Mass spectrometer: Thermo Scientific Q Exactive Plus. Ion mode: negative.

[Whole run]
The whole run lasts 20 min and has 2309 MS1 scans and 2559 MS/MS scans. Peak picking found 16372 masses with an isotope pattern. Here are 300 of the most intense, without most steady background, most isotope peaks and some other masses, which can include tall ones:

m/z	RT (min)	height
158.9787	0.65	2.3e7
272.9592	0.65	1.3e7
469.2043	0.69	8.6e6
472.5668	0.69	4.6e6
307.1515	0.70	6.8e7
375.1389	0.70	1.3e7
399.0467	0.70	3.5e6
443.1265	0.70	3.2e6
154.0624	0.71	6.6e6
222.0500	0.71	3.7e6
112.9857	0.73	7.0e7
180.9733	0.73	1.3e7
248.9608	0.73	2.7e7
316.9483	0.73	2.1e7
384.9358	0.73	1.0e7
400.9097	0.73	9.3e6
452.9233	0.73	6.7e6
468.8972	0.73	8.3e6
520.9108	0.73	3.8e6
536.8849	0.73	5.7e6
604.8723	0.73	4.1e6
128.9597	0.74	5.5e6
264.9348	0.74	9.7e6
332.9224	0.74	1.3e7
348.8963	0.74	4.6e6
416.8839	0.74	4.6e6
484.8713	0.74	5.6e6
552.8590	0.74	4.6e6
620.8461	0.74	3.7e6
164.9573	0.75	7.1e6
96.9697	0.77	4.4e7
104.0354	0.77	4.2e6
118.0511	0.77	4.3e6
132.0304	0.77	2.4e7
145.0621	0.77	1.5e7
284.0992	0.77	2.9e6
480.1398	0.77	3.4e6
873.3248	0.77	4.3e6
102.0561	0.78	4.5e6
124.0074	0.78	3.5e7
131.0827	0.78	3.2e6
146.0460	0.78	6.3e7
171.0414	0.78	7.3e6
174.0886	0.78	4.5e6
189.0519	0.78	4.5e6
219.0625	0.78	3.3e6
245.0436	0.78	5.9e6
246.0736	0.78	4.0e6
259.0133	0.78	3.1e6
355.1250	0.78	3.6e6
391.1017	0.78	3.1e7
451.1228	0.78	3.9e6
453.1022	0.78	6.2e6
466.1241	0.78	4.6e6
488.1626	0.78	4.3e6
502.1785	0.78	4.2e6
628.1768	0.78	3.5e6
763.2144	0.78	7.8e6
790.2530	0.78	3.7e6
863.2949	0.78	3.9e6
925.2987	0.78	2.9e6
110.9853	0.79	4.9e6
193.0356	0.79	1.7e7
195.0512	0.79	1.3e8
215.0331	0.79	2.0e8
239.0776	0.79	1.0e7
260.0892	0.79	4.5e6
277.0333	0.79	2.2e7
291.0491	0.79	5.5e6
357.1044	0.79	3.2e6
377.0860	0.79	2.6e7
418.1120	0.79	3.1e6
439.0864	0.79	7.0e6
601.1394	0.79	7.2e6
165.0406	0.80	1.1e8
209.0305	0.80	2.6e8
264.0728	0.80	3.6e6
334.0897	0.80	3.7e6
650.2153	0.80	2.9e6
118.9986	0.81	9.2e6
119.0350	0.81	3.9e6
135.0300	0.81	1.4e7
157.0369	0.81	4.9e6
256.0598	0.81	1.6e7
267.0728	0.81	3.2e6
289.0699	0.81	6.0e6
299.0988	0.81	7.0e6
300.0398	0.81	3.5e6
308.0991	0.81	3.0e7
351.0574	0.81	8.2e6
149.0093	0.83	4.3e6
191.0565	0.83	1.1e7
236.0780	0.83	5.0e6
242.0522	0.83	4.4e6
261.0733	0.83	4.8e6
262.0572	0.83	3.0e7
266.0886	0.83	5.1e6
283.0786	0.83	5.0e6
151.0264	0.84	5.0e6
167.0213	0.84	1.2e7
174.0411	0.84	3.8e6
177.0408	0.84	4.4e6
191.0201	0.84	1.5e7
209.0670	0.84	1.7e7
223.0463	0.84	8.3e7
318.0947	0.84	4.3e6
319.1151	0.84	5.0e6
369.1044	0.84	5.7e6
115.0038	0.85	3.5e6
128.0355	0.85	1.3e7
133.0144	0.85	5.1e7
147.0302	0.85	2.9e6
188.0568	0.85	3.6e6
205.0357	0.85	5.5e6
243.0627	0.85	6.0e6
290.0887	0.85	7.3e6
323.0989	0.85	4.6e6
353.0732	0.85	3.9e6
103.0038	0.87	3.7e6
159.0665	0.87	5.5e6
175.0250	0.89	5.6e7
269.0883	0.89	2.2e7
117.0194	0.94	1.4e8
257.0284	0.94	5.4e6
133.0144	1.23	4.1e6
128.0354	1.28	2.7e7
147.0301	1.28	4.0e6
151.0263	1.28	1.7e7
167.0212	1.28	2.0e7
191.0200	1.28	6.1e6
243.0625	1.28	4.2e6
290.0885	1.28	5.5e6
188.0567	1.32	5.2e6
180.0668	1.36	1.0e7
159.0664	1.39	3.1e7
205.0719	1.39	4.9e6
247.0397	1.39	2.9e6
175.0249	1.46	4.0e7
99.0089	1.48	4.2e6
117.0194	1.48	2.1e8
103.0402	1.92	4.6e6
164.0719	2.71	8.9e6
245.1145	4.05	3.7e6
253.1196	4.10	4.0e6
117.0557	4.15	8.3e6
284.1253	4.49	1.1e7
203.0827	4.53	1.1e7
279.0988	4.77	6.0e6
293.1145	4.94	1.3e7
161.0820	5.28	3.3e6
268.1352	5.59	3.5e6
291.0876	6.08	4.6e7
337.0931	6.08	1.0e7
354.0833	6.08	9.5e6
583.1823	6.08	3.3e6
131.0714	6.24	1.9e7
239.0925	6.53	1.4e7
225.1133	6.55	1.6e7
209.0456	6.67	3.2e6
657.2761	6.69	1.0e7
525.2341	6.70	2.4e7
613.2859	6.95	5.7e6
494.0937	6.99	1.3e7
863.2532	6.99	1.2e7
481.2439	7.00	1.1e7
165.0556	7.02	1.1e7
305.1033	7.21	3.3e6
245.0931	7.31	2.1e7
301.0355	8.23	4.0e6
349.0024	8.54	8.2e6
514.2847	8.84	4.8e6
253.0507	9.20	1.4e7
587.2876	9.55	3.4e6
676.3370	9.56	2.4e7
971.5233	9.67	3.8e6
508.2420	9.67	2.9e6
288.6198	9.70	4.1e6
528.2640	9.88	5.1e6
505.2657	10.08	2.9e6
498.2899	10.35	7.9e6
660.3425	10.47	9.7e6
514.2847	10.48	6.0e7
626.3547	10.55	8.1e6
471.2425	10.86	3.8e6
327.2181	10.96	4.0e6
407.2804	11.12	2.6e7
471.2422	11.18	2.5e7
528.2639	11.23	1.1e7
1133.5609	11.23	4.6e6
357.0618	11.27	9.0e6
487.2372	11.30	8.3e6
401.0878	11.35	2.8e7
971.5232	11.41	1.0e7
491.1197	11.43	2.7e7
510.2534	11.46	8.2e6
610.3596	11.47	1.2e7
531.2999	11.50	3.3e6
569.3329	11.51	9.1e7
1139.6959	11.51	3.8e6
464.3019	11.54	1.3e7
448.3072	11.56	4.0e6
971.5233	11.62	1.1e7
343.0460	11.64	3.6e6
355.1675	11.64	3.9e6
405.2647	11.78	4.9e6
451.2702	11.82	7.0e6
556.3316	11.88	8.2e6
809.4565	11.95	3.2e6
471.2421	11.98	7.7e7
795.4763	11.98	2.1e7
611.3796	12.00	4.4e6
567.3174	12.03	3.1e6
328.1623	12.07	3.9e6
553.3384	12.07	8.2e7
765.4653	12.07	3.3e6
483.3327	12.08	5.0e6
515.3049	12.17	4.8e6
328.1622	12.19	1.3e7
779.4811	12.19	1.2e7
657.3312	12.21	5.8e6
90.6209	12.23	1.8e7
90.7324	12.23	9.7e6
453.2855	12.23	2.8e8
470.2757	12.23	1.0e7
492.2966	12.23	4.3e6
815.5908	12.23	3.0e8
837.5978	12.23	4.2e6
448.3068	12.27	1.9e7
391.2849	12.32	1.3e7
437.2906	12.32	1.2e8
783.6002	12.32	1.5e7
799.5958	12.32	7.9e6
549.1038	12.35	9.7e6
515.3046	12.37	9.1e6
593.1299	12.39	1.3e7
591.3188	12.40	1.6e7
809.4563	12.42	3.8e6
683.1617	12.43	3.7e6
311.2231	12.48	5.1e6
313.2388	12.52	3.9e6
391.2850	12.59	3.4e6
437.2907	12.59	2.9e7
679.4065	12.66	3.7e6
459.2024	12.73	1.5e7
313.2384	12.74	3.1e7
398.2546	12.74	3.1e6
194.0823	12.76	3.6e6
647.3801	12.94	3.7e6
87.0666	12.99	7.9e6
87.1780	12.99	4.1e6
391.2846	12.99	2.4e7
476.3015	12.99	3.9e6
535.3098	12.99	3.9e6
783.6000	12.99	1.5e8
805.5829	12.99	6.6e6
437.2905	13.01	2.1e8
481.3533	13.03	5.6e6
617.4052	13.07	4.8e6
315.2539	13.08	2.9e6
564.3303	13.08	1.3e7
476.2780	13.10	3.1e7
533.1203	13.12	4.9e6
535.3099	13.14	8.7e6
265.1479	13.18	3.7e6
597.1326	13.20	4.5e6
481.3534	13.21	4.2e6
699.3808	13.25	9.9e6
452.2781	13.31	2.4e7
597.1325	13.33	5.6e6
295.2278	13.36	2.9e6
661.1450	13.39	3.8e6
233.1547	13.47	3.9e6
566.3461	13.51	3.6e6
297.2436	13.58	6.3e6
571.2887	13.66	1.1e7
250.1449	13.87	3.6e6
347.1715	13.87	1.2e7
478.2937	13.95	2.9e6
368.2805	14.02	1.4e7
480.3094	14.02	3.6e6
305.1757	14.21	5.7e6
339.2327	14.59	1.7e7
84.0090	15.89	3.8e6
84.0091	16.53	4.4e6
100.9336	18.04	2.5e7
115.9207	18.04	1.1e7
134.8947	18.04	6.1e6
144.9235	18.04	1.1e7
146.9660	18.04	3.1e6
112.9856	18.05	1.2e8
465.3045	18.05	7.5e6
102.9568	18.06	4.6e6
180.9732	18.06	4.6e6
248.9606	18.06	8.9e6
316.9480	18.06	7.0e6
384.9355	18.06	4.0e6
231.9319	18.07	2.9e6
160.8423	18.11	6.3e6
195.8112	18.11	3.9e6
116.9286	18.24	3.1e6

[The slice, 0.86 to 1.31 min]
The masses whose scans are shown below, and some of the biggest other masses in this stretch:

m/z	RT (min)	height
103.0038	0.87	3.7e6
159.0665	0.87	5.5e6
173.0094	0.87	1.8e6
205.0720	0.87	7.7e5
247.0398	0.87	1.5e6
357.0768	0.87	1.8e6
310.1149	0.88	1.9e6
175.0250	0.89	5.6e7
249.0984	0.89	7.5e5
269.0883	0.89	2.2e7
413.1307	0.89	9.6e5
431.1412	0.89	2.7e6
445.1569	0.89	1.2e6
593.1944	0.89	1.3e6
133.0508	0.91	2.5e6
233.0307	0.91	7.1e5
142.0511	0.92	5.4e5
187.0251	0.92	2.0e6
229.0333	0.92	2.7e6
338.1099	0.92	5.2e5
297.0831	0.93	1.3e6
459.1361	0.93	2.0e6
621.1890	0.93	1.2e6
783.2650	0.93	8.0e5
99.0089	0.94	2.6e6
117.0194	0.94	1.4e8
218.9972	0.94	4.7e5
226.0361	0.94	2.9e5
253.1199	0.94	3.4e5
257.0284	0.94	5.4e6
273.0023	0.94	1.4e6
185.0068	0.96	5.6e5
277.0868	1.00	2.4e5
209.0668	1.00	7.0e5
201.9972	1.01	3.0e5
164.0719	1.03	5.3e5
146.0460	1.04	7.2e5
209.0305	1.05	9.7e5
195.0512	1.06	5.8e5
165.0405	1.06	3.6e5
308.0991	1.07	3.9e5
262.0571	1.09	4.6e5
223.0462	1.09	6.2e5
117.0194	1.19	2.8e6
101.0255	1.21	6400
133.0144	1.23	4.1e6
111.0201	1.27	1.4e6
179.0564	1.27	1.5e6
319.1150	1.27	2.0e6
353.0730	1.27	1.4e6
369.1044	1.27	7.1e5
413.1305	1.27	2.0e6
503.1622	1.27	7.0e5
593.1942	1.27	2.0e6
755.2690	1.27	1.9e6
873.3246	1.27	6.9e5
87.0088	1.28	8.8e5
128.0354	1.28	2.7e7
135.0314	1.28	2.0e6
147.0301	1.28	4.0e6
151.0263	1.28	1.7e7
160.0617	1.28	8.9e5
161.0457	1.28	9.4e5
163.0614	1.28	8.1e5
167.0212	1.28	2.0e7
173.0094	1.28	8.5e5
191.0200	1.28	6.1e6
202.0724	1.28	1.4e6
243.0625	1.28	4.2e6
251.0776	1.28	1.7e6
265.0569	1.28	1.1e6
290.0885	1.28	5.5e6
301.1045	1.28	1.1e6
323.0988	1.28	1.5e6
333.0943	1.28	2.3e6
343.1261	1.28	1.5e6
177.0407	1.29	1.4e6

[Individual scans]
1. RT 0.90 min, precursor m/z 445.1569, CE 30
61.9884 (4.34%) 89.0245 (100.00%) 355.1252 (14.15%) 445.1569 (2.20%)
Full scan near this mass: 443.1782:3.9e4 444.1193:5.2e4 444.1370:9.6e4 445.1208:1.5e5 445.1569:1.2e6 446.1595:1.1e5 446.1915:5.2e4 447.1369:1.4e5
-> Ion formula probably C16H29O14-.
Annotated peaks:
- 445.1569 precursor
- 355.1252 C13H23O11- loss of C3H6O3
- 89.0245 C3H5O3-

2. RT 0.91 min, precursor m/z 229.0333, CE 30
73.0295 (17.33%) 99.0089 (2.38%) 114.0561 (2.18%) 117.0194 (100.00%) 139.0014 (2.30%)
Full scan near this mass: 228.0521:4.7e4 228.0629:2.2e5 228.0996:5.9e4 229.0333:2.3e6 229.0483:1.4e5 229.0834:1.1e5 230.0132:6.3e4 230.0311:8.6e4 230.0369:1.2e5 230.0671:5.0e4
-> Ion C7H10NaO7-, likely [M+Na-2H]- of C7H12O7; structure open. Another ion of the same compound would help confirm this.
Annotated peaks:
- 117.0194 C4H5O4-
- 73.0295 C3H5O2-

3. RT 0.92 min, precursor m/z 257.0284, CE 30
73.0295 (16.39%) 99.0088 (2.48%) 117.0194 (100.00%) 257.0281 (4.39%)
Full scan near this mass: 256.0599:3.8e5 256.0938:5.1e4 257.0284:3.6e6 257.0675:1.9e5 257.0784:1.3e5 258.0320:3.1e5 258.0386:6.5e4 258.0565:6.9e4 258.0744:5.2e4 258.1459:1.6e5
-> Ion C8H10NaO8-, likely [M+Na-2H]- of C8H12O8; structure open. Another ion of the same compound would help confirm this.
Annotated peaks:
- 257.0281 precursor
- 117.0194 C4H5O4-
- 73.0295 C3H5O2-

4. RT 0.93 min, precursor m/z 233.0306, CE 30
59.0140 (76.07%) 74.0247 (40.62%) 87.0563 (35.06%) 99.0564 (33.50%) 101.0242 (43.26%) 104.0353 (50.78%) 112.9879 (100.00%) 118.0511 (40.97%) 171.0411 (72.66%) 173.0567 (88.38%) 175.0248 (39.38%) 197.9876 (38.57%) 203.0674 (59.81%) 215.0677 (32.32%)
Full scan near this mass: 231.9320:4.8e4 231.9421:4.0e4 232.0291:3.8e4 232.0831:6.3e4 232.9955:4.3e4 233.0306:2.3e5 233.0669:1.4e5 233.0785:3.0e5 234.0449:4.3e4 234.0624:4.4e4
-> Ion formula probably C8H9O8-. Some main peaks are unassigned, so the spectrum may be mixed. The spectrum may be mixed.

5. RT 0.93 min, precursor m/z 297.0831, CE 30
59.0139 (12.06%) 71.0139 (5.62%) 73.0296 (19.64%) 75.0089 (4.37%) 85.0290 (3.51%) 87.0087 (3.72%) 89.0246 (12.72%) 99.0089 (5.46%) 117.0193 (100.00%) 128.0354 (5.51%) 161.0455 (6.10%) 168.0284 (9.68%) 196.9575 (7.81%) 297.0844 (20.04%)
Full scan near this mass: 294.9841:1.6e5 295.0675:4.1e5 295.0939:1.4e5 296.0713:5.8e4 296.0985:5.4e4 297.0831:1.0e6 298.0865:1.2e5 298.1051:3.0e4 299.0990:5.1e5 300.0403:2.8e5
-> Composition C10H17O10-; not identified further.
Annotated peaks:
- 297.0844 precursor
- 161.0455 C6H9O5-
- 117.0193 C4H5O4-
- 99.0089 C4H3O3-
- 89.0246 C3H5O3-
- 75.0089 C2H3O3-
- 73.0296 C3H5O2-
- 71.0139 C3H3O2-
- 59.0139 C2H3O2-

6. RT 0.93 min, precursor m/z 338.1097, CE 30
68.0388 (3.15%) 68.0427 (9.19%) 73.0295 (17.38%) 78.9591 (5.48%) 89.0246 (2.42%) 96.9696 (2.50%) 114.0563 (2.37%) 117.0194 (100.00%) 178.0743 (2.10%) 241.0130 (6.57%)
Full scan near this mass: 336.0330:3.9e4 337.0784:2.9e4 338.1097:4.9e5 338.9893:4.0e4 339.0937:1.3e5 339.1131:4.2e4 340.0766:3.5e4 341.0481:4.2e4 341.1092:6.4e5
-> Composition C12H20NO10-; not identified further.
Annotated peaks:
- 117.0194 C4H5O4-
- 73.0295 C3H5O2-

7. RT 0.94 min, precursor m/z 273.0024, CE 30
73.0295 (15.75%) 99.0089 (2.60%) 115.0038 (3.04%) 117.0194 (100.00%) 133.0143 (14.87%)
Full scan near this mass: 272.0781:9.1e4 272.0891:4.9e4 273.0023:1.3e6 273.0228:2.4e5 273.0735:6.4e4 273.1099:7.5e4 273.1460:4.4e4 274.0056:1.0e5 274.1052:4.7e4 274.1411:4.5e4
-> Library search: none. Tentative formulas, best first: C6H10O10P- 0.81. Top candidate: [M-H]- of C6H11O10P. Under C6H10O10P-: assigned ions: 133.0143 C4H5O5-, 117.0194 C4H5O4-, 73.0295 C3H5O2-.

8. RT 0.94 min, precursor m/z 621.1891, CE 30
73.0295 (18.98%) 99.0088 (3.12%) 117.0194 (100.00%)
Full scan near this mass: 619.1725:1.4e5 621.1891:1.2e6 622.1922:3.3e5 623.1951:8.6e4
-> Level 4: C22H37O20-.
Annotated peaks:
- 117.0194 C4H5O4-
- 73.0295 C3H5O2-

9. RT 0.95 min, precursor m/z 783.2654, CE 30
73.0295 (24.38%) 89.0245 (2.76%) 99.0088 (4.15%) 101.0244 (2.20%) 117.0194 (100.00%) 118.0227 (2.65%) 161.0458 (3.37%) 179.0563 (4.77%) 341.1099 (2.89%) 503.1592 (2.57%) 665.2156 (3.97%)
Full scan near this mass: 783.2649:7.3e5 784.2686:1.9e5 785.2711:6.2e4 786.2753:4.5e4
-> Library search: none. No confident formula.

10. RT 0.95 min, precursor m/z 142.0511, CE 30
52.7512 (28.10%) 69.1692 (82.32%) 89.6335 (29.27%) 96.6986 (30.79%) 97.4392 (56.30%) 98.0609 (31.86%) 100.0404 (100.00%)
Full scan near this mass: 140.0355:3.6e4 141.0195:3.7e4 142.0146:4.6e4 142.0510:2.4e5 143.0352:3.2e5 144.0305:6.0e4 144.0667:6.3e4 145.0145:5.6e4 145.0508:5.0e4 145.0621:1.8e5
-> Composition C6H8NO3-; not identified further. Some main peaks are unassigned, so the spectrum may be mixed.

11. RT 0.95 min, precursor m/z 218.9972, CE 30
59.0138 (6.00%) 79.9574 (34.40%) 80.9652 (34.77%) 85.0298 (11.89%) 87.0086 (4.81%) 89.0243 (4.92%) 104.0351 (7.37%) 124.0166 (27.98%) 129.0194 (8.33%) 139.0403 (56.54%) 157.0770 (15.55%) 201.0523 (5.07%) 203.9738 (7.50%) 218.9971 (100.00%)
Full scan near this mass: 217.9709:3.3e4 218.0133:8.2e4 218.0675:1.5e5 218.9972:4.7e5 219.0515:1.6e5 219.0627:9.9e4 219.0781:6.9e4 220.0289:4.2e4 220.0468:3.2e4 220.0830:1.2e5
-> Ion C7H7O6S-, likely [M-H]- of C7H8O6S; structure open.
Annotated peaks:
- 218.9971 precursor
- 203.9738 C6H4O6S-•
- 139.0403 C7H7O3- loss of SO3
- 129.0194 C5H5O4- loss of C2H2O2S
- 124.0166 C6H4O3-•
- 89.0243 C3H5O3-
- 87.0086 C3H3O3-
- 85.0298 C4H5O2-
- 80.9652 HO3S-
- 59.0138 C2H3O2-
Chance of each structure for C7H8O6S [M-H]-:
- COc1cc(OS(=O)(=O)O)ccc1O (in silico): 13%
- (4-hydroxy-2-methoxyphenyl) hydrogen sulfate, COc1cc(O)ccc1OS(=O)(=O)O: 9%
- 2-methylpyrogallol sulfate, COc1c(O)cccc1OS(=O)(=O)O: 6%
- something else: 72%

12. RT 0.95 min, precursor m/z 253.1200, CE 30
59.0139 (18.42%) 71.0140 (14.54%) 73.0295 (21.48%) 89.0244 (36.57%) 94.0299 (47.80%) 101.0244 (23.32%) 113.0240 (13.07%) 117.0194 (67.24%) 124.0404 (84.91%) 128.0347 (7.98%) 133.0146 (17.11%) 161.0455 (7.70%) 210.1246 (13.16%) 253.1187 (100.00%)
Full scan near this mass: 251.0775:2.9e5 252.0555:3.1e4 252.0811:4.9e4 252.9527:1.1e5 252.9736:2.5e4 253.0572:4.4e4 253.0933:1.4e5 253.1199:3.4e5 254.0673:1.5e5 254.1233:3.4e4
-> Ion formula probably C12H17N2O4-. This scan alone may not settle the call.
Annotated peaks:
- 253.1187 precursor
- 128.0347 C5H6NO3-
- 124.0404 C6H6NO2-
- 117.0194 C4H5O4-
- 113.0240 C5H5O3-
- 101.0244 C4H5O3-
- 94.0299 C5H4NO-
- 89.0244 C3H5O3-
- 73.0295 C3H5O2-
- 71.0140 C3H3O2-
- 59.0139 C2H3O2-

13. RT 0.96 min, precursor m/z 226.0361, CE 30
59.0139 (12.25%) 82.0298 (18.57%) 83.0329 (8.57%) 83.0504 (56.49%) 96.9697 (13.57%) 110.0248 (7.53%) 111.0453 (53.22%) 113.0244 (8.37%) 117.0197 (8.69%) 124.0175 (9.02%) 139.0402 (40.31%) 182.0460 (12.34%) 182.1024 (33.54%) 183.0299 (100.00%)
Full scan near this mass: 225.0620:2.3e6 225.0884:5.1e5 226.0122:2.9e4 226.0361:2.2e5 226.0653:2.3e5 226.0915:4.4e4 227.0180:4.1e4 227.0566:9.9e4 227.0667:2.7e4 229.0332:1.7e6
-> Composition C9H8NO6-; not identified further.
Annotated peaks:
- 183.0299 C8H7O5- loss of HNCO
- 182.0460 C8H8NO4- loss of CO2
- 139.0402 C7H7O3- loss of C2HNO3
- 117.0197 C4H5O4-
- 113.0244 C5H5O3-
- 111.0453 C6H7O2-
- 110.0248 C5H4NO2-
- 82.0298 C4H4NO-
- 59.0139 C2H3O2-

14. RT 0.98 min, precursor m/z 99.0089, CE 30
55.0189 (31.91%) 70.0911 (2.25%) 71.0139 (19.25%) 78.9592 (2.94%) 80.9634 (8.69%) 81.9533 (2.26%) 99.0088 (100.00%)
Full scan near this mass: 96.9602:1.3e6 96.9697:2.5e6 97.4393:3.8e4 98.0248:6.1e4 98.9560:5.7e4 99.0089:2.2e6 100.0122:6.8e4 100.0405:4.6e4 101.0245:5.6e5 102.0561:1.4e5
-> Ion C4H3O3-, likely [M-H]- of C4H4O3; structure open.
Annotated peaks:
- 99.0088 precursor
- 71.0139 C3H3O2- loss of CO
- 55.0189 C3H3O- loss of CO2
Chance of each structure for C4H4O3 [M-H]-:
- Succinic anhydride, O=C1CCC(=O)O1: 30%
- Vinylglyoxylate, C=CC(=O)C(=O)O: 13%
- 4-oxobut-3-enoic acid, O=C=CCC(=O)O: 4%
- something else: 53%

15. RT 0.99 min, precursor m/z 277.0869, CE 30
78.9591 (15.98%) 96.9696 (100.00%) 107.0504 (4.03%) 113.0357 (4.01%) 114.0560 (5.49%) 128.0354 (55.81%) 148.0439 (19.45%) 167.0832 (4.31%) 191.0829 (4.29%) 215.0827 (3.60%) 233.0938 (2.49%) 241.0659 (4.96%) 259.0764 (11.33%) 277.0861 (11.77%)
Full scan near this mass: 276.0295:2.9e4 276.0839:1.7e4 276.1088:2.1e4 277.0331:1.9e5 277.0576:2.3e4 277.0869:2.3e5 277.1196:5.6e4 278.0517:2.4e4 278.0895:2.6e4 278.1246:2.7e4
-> Ion formula probably C10H17N2O5S-. Some main peaks are unassigned, so the spectrum may be mixed. The spectrum may be mixed.

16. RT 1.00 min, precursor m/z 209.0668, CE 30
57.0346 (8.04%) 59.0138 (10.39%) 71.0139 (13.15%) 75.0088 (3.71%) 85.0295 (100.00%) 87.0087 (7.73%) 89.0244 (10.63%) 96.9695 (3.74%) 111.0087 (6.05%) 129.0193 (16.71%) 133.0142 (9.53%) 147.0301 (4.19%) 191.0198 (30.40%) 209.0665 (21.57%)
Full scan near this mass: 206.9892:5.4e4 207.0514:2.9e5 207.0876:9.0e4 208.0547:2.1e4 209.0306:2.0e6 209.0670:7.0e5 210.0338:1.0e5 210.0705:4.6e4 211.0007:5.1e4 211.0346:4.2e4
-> Composition C7H13O7-; not identified further.
Annotated peaks:
- 209.0665 precursor
- 147.0301 C5H7O5- loss of C2H6O2
- 133.0142 C4H5O5- loss of C3H8O2
- 129.0193 C5H5O4-
- 111.0087 C5H3O3-
- 89.0244 C3H5O3-
- 87.0087 C3H3O3-
- 85.0295 C4H5O2-
- 71.0139 C3H3O2-
- 59.0138 C2H3O2-
- 57.0346 C3H5O-

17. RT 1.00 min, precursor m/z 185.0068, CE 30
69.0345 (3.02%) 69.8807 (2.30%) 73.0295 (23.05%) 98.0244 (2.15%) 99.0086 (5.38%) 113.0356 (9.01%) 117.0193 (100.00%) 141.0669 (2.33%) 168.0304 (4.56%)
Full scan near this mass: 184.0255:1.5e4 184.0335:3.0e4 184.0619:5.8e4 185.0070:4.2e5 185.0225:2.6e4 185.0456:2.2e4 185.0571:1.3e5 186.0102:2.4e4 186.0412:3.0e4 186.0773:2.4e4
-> Composition C5H6NaO6-; not identified further. Another ion of the same compound would help confirm this.
Annotated peaks:
- 117.0193 C4H5O4- loss of CHNaO2
- 99.0086 C4H3O3- loss of CH3NaO3
- 73.0295 C3H5O2-

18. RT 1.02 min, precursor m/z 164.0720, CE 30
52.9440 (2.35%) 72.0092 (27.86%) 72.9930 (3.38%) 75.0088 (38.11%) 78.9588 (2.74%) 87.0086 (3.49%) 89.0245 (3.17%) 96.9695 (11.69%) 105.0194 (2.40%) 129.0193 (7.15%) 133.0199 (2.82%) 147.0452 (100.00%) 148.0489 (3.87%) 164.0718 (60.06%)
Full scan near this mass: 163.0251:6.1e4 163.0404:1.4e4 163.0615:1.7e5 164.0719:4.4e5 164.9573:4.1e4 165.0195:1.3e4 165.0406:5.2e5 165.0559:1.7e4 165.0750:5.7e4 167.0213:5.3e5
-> [M-H]- of C9H11NO2, probably Phenylalanine, NC(Cc1ccccc1)C(=O)O. Class: Carboxylic acids and derivatives. This scan alone may not settle the call.
Annotated peaks:
- 164.0718 precursor
- 147.0452 C9H7O2- loss of NH3
- 72.0092 C2H2NO2- loss of C7H8
Chance of each structure for C9H11NO2 [M-H]-:
- Phenylalanine, NC(Cc1ccccc1)C(=O)O: 90%
- something else: 10%

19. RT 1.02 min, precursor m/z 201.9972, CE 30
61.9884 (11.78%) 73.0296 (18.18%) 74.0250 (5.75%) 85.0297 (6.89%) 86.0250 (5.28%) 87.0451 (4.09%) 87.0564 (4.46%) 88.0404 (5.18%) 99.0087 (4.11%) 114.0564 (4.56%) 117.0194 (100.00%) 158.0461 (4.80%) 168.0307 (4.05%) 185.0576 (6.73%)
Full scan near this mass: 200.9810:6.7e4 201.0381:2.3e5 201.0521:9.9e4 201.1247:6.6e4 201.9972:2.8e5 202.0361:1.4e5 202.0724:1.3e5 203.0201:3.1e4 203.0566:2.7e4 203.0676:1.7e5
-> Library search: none. No confident formula. The spectrum may be mixed.

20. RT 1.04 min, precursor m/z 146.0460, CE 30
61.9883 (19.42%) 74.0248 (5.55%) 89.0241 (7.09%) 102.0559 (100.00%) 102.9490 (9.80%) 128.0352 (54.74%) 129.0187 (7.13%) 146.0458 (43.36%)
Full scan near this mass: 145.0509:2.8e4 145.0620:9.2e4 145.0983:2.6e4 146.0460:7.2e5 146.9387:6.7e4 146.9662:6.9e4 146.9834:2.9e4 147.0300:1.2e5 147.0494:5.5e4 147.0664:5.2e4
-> Composition C5H8NO4-; not identified further. Class: Carboxylic acids and derivatives.
Annotated peaks:
- 146.0458 precursor
- 129.0187 C5H5O4- loss of NH3
- 128.0352 C5H6NO3- loss of H2O
- 102.0559 C4H8NO2- loss of CO2
- 89.0241 C3H5O3- loss of C2H3NO
- 74.0248 C2H4NO2- loss of C3H4O2

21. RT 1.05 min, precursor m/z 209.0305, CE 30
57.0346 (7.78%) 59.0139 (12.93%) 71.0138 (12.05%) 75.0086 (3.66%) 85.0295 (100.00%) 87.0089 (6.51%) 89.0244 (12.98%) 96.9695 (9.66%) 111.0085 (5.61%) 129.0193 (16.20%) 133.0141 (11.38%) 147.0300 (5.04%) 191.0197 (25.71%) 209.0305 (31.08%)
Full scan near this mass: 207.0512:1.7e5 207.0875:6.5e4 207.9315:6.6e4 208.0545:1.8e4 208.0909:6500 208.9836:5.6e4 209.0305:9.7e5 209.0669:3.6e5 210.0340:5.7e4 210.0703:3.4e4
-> [M-H]-, C6H10O8, O=C(O)C(O)C(O)C(O)C(O)C(=O)O, Mucic acid [level 2]. Belongs to Organic oxygen compounds / Organooxygen compounds.
Annotated peaks:
- 209.0305 precursor
- 191.0197 C6H7O7- loss of H2O
- 147.0300 C5H7O5- loss of CH2O3
- 133.0141 C4H5O5- (piece *C(O)C(O)C(O)C(=O)O)
- 129.0193 C5H5O4- loss of CH4O4
- 89.0244 C3H5O3-
- 87.0089 C3H3O3-
- 85.0295 C4H5O2-
- 75.0086 C2H3O3-
- 71.0138 C3H3O2-
- 59.0139 C2H3O2- acetate or sugar cross-ring ion
- 57.0346 C3H5O-

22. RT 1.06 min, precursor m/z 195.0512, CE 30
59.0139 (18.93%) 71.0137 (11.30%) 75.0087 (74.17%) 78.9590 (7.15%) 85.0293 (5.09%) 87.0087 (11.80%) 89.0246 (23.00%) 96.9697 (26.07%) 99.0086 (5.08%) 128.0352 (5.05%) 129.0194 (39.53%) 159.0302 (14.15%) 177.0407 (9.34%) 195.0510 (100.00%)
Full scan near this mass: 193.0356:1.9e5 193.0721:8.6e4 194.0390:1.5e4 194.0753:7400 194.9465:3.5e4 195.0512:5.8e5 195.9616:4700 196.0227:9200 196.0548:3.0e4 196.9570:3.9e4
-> [M-H]- of C6H12O7. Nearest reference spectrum Gluconic acid, O=C(O)C(O)C(O)C(O)C(O)CO; the fit is partial, so an isomer is as likely.
Annotated peaks:
- 195.0510 precursor
- 177.0407 C6H9O6- loss of H2O
- 159.0302 C6H7O5- loss of 2 H2O
- 129.0194 C5H5O4-
- 99.0086 C4H3O3-
- 89.0246 C3H5O3-
- 87.0087 C3H3O3-
- 85.0293 C4H5O2-
- 75.0087 C2H3O3-
- 71.0137 C3H3O2-
- 59.0139 C2H3O2-

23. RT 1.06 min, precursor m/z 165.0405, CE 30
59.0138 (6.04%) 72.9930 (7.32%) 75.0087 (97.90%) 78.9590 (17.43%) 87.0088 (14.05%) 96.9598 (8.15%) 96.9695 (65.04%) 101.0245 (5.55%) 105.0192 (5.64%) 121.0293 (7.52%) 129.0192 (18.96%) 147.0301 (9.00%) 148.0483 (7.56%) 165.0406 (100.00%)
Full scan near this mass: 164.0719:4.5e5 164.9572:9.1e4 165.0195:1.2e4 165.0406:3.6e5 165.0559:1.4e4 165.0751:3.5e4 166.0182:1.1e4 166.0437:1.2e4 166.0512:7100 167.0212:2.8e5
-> Composition C5H9O6-; not identified further. Class: Organooxygen compounds.
Annotated peaks:
- 165.0406 precursor
- 147.0301 C5H7O5- loss of H2O
- 129.0192 C5H5O4- loss of 2 H2O
- 105.0192 C3H5O4- loss of C2H4O2
- 101.0245 C4H5O3- loss of CH2O2 + H2O
- 87.0088 C3H3O3- loss of C2H6O3
- 75.0087 C2H3O3- loss of C3H6O3
- 72.9930 C2HO3- loss of C3H8O3
- 59.0138 C2H3O2-

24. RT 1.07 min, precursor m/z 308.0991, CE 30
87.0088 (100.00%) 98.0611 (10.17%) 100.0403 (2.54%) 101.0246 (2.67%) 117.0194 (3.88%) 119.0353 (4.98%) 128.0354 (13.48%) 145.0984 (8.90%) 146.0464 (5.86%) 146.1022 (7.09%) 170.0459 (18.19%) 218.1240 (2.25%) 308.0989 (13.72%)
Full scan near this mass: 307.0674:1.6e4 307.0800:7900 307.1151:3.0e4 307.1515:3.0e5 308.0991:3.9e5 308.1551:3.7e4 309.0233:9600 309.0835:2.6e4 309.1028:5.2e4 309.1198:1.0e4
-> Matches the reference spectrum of N-acetylneuraminate. Formula C11H19NO9, ion [M-H]-, structure CC(=O)NC1C(O)CC(O)(C(=O)O)OC1C(O)C(O)CO. Alternative with the same formula: Aceneuramic acid (CC(=O)NC(C(O)CC(=O)C(=O)O)C(O)C(O)C(O)CO).
Annotated peaks:
- 308.0989 precursor
- 170.0459 C7H8NO4-
- 119.0353 C4H7O4-
- 101.0246 C4H5O3-
- 100.0403 C4H6NO2-
- 98.0611 C5H8NO-
- 87.0088 C3H3O3-

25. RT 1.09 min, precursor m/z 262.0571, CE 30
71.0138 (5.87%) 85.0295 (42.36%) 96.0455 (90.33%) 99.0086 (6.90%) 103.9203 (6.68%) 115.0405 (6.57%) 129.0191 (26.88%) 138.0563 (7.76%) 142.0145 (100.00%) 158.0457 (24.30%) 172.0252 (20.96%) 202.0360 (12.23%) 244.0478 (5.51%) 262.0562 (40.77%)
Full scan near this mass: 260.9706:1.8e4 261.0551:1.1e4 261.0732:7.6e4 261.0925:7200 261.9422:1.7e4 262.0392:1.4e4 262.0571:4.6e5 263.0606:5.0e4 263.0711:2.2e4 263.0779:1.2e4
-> Composition C9H12NO8-; not identified further.
Annotated peaks:
- 262.0562 precursor
- 202.0360 C7H8NO6- loss of C2H4O2
- 172.0252 C6H6NO5- loss of C3H6O3
- 158.0457 C6H8NO4-
- 142.0145 C5H4NO4-
- 138.0563 C7H8NO2-
- 129.0191 C5H5O4-
- 115.0405 C5H7O3-
- 99.0086 C4H3O3-
- 96.0455 C5H6NO-
- 85.0295 C4H5O2-
- 71.0138 C3H3O2-

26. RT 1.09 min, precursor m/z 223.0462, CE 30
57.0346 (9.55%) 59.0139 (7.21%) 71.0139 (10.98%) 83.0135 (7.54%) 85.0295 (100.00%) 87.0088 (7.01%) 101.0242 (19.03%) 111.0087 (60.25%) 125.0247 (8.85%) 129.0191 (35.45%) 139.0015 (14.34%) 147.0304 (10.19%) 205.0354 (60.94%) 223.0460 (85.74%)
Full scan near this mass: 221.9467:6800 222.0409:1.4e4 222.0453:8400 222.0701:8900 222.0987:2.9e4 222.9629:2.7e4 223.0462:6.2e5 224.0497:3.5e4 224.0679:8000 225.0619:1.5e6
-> Composition C7H11O8-; not identified further.
Annotated peaks:
- 223.0460 precursor
- 205.0354 C7H9O7- loss of H2O
- 147.0304 C5H7O5- loss of C2H4O3
- 129.0191 C5H5O4- loss of C2H6O4
- 125.0247 C6H5O3-
- 111.0087 C5H3O3-
- 101.0242 C4H5O3-
- 87.0088 C3H3O3-
- 85.0295 C4H5O2-
- 83.0135 C4H3O2-
- 71.0139 C3H3O2-
- 59.0139 C2H3O2-
- 57.0346 C3H5O-

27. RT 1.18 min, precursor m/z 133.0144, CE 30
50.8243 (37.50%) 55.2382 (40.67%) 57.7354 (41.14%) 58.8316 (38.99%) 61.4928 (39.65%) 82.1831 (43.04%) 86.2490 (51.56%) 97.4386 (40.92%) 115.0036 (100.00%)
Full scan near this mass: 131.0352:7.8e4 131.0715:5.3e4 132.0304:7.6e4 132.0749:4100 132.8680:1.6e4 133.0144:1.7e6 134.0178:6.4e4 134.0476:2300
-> Composition C4H5O5-; not identified further. This scan alone may not settle the call. Some main peaks are unassigned, so the spectrum may be mixed.

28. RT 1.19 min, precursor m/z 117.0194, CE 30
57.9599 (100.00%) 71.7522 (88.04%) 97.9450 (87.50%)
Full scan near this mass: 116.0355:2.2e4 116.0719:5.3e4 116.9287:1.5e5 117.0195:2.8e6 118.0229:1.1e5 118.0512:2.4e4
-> Composition C4H5O4-; not identified further. This scan alone may not settle the call. Some main peaks are unassigned, so the spectrum may be mixed.

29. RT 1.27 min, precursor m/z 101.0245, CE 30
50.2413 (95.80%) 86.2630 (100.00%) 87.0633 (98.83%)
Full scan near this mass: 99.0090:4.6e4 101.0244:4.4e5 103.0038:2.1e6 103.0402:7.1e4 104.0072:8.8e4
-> Composition C4H5O3-; not identified further. This scan alone may not settle the call. Some main peaks are unassigned, so the spectrum may be mixed.

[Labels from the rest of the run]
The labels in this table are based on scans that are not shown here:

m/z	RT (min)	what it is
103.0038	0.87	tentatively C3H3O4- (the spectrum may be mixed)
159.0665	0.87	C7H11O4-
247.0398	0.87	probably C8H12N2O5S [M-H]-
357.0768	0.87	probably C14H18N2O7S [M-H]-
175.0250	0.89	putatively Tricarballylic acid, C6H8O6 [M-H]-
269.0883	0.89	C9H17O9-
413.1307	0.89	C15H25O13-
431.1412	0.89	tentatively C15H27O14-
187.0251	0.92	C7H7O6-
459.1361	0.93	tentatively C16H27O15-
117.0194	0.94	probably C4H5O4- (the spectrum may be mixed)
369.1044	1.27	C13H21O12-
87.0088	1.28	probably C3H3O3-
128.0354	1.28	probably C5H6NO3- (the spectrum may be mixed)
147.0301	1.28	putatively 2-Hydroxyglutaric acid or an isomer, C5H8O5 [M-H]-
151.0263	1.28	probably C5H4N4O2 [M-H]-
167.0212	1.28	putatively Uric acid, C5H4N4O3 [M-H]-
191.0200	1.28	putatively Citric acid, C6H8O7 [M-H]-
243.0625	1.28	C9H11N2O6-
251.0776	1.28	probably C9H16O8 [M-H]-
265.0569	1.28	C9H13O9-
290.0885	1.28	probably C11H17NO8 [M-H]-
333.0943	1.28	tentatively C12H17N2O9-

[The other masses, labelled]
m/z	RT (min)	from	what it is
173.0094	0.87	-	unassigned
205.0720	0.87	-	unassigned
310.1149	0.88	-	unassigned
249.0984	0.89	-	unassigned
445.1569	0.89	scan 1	tentatively C16H29O14-
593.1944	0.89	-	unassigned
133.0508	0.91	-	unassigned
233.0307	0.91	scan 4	tentatively C8H9O8- (the spectrum may be mixed)
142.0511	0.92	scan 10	probably C6H8NO3- (the spectrum may be mixed)
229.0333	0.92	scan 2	probably C7H12O7 [M+Na-2H]-
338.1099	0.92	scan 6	C12H20NO10-
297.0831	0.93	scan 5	C10H17O10-
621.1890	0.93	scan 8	C22H37O20-
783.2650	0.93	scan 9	unassigned
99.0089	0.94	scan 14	probably C4H4O3 [M-H]-
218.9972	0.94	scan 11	probably C7H8O6S [M-H]-
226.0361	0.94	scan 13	C9H8NO6-
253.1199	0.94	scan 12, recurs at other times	tentatively C12H17N2O4- (perhaps background, or a peak's tail)
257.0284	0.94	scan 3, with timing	probably [2M+Na-2H]- of the molecule that gives 117.0194 (C4H6O4)
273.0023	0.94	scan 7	unassigned
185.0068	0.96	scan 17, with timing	probably [M-H+HCOONa]- of the molecule that gives 117.0194 (C4H6O4)
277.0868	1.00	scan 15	tentatively C10H17N2O5S- (the spectrum may be mixed)
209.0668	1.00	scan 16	C7H13O7-
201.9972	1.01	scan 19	unassigned
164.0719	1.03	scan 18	likely Phenylalanine, C9H11NO2 [M-H]-
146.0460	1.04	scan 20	C5H8NO4-
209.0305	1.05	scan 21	putatively Mucic acid, C6H10O8 [M-H]-
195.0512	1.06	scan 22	tentatively Gluconic acid or an isomer, C6H12O7 [M-H]-
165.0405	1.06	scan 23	C5H9O6-
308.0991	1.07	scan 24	putatively N-acetylneuraminate or an isomer, C11H19NO9 [M-H]-
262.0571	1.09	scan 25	C9H12NO8-
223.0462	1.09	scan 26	C7H11O8-
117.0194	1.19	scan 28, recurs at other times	probably C4H5O4- (the spectrum may be mixed) (perhaps background, or a peak's tail)
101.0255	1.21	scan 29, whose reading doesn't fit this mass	unassigned
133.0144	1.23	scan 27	probably C4H5O5- (the spectrum may be mixed)
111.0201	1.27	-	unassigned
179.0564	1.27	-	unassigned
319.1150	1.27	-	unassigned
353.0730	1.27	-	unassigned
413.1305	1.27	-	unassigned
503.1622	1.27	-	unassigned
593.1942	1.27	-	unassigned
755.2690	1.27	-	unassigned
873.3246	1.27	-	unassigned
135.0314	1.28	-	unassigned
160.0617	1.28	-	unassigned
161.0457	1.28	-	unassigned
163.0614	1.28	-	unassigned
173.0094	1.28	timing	probably [M-H-H2O]- of the molecule that gives 191.0200 (putatively Citric acid)
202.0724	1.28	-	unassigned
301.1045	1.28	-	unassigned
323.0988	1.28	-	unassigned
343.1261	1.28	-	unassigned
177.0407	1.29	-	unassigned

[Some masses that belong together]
- At 0.94 min, 3 masses probably come from one molecule, C4H6O4: 117.0194 [M-H]-, 185.0068 [M-H+HCOONa]- and 257.0284 [2M+Na-2H]-.
- At 1.28 min, 2 masses probably come from one molecule, putatively Citric acid (C6H8O7): 191.0200 [M-H]- and 173.0094 [M-H-H2O]-.